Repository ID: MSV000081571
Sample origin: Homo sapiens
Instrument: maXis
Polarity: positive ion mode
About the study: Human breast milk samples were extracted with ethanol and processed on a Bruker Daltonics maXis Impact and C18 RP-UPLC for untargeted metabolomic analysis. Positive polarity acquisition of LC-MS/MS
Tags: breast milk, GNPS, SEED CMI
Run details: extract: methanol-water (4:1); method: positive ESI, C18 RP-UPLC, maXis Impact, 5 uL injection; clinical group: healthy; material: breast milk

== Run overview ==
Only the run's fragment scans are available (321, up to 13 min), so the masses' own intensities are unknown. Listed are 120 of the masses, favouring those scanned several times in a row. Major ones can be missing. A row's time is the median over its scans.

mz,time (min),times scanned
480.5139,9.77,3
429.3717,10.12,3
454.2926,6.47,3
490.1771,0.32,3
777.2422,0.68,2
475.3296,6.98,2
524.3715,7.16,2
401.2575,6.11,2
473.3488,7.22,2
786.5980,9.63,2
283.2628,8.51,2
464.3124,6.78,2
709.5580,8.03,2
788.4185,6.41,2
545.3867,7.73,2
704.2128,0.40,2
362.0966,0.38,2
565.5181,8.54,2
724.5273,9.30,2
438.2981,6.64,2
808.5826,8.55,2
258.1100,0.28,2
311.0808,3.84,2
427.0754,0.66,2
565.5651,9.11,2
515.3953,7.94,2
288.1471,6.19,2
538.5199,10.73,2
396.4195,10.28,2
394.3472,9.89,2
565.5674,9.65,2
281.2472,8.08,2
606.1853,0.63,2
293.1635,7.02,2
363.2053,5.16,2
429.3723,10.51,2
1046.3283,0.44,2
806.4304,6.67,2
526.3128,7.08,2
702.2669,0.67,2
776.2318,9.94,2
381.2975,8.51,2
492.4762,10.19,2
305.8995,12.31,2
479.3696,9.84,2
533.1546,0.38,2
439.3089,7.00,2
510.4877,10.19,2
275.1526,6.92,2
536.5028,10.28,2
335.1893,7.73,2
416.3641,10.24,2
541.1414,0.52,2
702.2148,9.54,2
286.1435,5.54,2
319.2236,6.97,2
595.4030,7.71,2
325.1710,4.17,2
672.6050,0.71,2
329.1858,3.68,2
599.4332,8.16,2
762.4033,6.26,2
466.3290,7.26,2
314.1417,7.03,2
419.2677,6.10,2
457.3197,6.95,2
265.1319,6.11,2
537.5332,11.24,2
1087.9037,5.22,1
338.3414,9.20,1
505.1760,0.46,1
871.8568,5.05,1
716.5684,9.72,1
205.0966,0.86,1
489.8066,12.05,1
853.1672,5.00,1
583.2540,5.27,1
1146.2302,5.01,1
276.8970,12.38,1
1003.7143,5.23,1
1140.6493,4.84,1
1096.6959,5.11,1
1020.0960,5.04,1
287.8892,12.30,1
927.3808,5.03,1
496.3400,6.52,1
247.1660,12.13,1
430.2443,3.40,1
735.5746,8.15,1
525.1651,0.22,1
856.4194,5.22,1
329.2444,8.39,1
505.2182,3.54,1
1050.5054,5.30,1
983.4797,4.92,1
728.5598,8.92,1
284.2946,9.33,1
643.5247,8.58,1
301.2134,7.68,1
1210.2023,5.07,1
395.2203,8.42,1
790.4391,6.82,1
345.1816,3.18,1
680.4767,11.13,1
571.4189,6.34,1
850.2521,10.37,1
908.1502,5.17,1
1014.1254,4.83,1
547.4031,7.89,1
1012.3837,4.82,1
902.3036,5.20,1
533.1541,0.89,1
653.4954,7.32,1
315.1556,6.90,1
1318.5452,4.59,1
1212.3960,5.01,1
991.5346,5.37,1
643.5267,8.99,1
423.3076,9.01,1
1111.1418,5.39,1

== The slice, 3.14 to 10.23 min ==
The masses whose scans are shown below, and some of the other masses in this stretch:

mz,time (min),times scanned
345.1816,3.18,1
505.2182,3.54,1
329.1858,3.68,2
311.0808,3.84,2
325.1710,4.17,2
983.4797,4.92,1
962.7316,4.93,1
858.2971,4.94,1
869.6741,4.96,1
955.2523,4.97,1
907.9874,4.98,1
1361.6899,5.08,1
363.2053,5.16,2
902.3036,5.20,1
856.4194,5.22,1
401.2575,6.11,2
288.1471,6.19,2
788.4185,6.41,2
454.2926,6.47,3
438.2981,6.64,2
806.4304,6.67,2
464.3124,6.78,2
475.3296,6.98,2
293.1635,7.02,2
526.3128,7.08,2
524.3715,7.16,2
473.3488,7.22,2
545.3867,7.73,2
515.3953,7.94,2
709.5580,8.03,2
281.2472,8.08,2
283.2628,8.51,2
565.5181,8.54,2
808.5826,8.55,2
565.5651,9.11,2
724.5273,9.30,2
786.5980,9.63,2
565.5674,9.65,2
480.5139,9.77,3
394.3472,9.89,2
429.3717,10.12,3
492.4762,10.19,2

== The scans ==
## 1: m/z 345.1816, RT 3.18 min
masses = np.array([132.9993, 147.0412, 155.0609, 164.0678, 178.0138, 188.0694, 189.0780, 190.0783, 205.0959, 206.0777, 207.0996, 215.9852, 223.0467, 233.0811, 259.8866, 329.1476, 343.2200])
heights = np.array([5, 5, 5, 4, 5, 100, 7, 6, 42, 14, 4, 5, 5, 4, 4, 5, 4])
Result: Ion formula C19H25N2O4+; adduct and structure open. Estimated probability 0.95.
Peak formulas, by exact mass:
m/z 155.0609 C10H7N2+
m/z 188.0694 C11H10NO2+
m/z 205.0959 C11H13N2O2+
m/z 233.0811 C13H13O4+
m/z 329.1476 C18H21N2O4+

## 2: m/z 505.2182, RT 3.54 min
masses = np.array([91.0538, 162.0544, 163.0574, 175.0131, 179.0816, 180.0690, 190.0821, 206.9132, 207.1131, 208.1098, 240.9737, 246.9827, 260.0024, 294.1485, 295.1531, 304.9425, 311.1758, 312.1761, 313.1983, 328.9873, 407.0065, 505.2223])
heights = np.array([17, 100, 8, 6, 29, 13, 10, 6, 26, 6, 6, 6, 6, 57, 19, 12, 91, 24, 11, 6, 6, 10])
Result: Tentatively CC(CCc1ccccc1)NCC(OC1OC(C(=O)O)C(O)C(O)C1O)c1ccc(O)c(C(N)=O)c1 or a related isomer (C25H32N2O9, [M+H]+). Estimated probability 0.52. Likely class: Organooxygen compounds.
Peak formulas, by exact mass:
m/z 91.0538 C7H7+
m/z 162.0544 C9H8NO2+
m/z 179.0816 C9H11N2O2+
m/z 207.1131 C11H15N2O2+
m/z 260.0024 C8H6NO9+
m/z 294.1485 C19H20NO2+
m/z 311.1758 C19H23N2O2+
m/z 505.2223 C25H33N2O9+ precursor

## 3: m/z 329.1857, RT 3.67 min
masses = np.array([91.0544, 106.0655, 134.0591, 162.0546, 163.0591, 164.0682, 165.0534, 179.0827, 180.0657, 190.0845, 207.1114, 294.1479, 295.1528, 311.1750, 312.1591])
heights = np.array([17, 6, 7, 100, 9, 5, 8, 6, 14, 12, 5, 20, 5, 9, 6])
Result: C19H24N2O3, seen as [M+H]+. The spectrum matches labetalol, CC(CCc1ccccc1)NCC(O)c1ccc(O)c(C(N)=O)c1 (MSI level 2). (Benzenoids > Benzene and substituted derivatives).
Peak formulas, by exact mass:
m/z 134.0591 C8H8NO+
m/z 162.0546 C9H8NO2+
m/z 165.0534 C9H9O3+
m/z 180.0657 C9H10NO3+
m/z 207.1114 C11H15N2O2+
m/z 294.1479 C19H20NO2+
m/z 311.1750 C19H23N2O2+
m/z 312.1591 C19H22NO3+

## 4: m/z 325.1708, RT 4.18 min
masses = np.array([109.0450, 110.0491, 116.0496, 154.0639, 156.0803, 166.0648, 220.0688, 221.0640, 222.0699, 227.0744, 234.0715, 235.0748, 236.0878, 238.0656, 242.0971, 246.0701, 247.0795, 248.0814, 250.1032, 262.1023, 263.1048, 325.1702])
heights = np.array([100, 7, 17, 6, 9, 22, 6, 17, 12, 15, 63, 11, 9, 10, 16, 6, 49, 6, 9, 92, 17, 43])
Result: Putatively Citalopram (C20H21FN2O, [M+H]+): CN(C)CCCC1(c2ccc(F)cc2)OCc2cc(C#N)ccc21 Isomers are not excluded. (Benzenoids > Benzene and substituted derivatives).
Peak formulas, by exact mass:
m/z 109.0450 C7H6F+ fluorobenzyl
m/z 154.0639 C11H8N+
m/z 156.0803 C11H10N+
m/z 166.0648 C12H8N+
m/z 221.0640 C15H8FN+•
m/z 227.0744 C14H10FNO+•
m/z 238.0656 C15H9FNO+
m/z 242.0971 C15H13FNO+
m/z 247.0795 C17H10FN+•
m/z 250.1032 C17H13FN+
m/z 262.1023 C18H13FN+
m/z 325.1702 C20H22FN2O+ precursor

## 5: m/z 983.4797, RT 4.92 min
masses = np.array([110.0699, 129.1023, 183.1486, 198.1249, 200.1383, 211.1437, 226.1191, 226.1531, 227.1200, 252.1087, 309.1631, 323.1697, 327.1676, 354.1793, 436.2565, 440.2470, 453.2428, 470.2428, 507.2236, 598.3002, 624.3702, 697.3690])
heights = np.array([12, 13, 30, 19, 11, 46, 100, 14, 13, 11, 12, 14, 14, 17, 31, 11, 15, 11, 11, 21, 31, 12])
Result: Low-mass fragments fit 129.1023 C6H13N2O+.

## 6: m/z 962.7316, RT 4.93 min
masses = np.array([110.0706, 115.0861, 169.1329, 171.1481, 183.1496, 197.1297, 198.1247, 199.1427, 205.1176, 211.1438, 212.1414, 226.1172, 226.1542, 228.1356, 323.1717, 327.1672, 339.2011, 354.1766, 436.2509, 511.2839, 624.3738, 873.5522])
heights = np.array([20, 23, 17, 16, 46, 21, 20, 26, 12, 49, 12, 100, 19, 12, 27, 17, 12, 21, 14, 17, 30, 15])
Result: Low-mass fragments fit 115.0861 C5H11N2O+, 110.0706 C5H8N3+.

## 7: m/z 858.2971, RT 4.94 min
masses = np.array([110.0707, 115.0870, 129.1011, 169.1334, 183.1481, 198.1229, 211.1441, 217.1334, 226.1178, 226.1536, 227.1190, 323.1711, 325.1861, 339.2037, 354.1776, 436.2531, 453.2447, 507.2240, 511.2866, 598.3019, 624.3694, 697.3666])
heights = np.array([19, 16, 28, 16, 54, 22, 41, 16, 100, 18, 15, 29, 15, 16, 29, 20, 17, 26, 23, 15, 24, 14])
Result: Low-mass fragments fit 169.1334 C9H17N2O+, 115.0870 C5H11N2O+, 110.0707 C5H8N3+.

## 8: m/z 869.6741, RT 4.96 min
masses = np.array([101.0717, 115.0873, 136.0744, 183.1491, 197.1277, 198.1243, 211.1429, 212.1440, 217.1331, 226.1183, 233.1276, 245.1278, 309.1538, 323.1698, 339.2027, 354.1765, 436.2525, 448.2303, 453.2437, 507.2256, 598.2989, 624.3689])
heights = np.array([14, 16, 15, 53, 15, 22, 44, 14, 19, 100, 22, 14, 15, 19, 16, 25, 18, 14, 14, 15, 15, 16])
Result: Unassigned.

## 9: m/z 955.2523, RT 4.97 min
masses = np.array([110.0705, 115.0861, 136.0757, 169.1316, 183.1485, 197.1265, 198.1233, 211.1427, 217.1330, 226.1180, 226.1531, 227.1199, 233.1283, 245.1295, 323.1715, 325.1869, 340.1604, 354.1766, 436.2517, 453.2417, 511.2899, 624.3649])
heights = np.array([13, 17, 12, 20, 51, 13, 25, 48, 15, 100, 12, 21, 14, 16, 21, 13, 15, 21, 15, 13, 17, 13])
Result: Low-mass fragments fit 136.0757 C8H10NO+, 115.0861 C5H11N2O+, 110.0705 C5H8N3+.

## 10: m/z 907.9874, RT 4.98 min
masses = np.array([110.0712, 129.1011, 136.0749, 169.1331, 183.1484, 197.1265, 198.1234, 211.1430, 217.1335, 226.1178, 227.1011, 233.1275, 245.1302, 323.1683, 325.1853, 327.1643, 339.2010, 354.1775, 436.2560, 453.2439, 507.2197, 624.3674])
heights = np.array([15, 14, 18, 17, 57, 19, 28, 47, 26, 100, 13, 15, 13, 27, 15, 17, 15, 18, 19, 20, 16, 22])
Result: Low-mass fragments fit 169.1331 C9H17N2O+, 110.0712 C5H8N3+.

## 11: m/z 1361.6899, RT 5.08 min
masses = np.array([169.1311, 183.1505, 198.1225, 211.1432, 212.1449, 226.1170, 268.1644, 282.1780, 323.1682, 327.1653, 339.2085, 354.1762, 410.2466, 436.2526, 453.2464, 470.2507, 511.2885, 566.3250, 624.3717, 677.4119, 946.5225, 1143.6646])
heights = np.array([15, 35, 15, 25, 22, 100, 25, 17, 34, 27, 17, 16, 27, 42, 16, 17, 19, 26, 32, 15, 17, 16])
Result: Unassigned.

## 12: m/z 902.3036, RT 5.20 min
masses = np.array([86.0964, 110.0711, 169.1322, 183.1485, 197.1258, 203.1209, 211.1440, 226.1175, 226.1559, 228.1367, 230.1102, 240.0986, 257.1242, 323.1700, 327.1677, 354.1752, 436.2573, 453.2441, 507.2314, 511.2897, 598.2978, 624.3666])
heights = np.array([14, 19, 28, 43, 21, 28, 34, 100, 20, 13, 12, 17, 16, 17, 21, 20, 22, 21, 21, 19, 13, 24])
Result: Low-mass fragments fit 110.0711 C5H8N3+, 86.0964 C5H12N+.

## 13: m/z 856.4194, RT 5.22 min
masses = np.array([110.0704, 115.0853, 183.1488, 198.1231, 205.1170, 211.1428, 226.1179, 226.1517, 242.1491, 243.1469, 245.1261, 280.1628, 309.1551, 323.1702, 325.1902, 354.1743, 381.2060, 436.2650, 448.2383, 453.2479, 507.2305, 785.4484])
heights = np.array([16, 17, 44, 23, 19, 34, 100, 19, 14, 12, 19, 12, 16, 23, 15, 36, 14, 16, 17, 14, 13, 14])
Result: Low-mass fragments fit 110.0704 C5H8N3+.

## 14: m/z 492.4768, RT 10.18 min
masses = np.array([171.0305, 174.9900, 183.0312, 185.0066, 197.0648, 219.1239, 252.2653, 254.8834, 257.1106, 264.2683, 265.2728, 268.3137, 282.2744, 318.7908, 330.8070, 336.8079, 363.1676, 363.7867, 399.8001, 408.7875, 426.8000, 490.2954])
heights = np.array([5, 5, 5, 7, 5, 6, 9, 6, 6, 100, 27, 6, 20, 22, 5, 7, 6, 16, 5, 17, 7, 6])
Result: Lipid: Cer 18:1;O2/14:0 (C32H63NO3, [M+H-H2O]+). Double-bond positions are not determined.
Peak formulas, by exact mass:
m/z 264.2683 C18H34N+

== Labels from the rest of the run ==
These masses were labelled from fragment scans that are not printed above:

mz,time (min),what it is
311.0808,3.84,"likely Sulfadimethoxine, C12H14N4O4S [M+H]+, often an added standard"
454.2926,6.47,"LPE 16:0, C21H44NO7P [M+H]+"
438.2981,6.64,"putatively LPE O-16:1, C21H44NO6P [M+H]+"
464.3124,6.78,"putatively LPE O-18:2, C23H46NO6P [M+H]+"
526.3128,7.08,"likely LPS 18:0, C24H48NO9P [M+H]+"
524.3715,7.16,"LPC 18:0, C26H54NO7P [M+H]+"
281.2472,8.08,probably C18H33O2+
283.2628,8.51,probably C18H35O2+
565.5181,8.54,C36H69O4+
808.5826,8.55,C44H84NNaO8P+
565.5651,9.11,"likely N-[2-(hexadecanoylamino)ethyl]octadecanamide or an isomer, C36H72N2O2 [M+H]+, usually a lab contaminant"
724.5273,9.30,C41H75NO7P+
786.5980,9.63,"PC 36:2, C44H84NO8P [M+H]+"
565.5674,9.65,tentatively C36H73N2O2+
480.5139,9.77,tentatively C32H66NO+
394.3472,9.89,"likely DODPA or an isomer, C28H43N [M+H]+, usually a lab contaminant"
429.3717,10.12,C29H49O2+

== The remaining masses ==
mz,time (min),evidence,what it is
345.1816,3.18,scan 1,C19H25N2O4+
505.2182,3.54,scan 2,"tentatively CC(CCc1ccccc1)NCC(OC1OC(C(=O)O)C(O)C(O)C1O)c1ccc(O)c(C(N)=O)c1 or an isomer, C25H32N2O9 [M+H]+"
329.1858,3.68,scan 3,"putatively labetalol, C19H24N2O3 [M+H]+"
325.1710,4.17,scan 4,"putatively Citalopram, C20H21FN2O [M+H]+"
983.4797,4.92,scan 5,no label
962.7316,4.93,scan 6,no label
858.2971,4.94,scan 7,no label
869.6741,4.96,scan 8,no label
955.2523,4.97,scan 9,no label
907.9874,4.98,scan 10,no label
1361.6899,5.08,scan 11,no label
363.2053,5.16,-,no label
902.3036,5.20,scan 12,no label
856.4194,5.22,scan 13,no label
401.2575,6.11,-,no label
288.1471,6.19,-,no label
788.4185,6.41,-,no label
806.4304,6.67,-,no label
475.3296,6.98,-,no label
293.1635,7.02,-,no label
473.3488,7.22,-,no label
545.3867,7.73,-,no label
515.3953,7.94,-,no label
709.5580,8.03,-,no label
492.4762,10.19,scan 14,"Cer 18:1;O2/14:0, C32H63NO3 [M+H-H2O]+"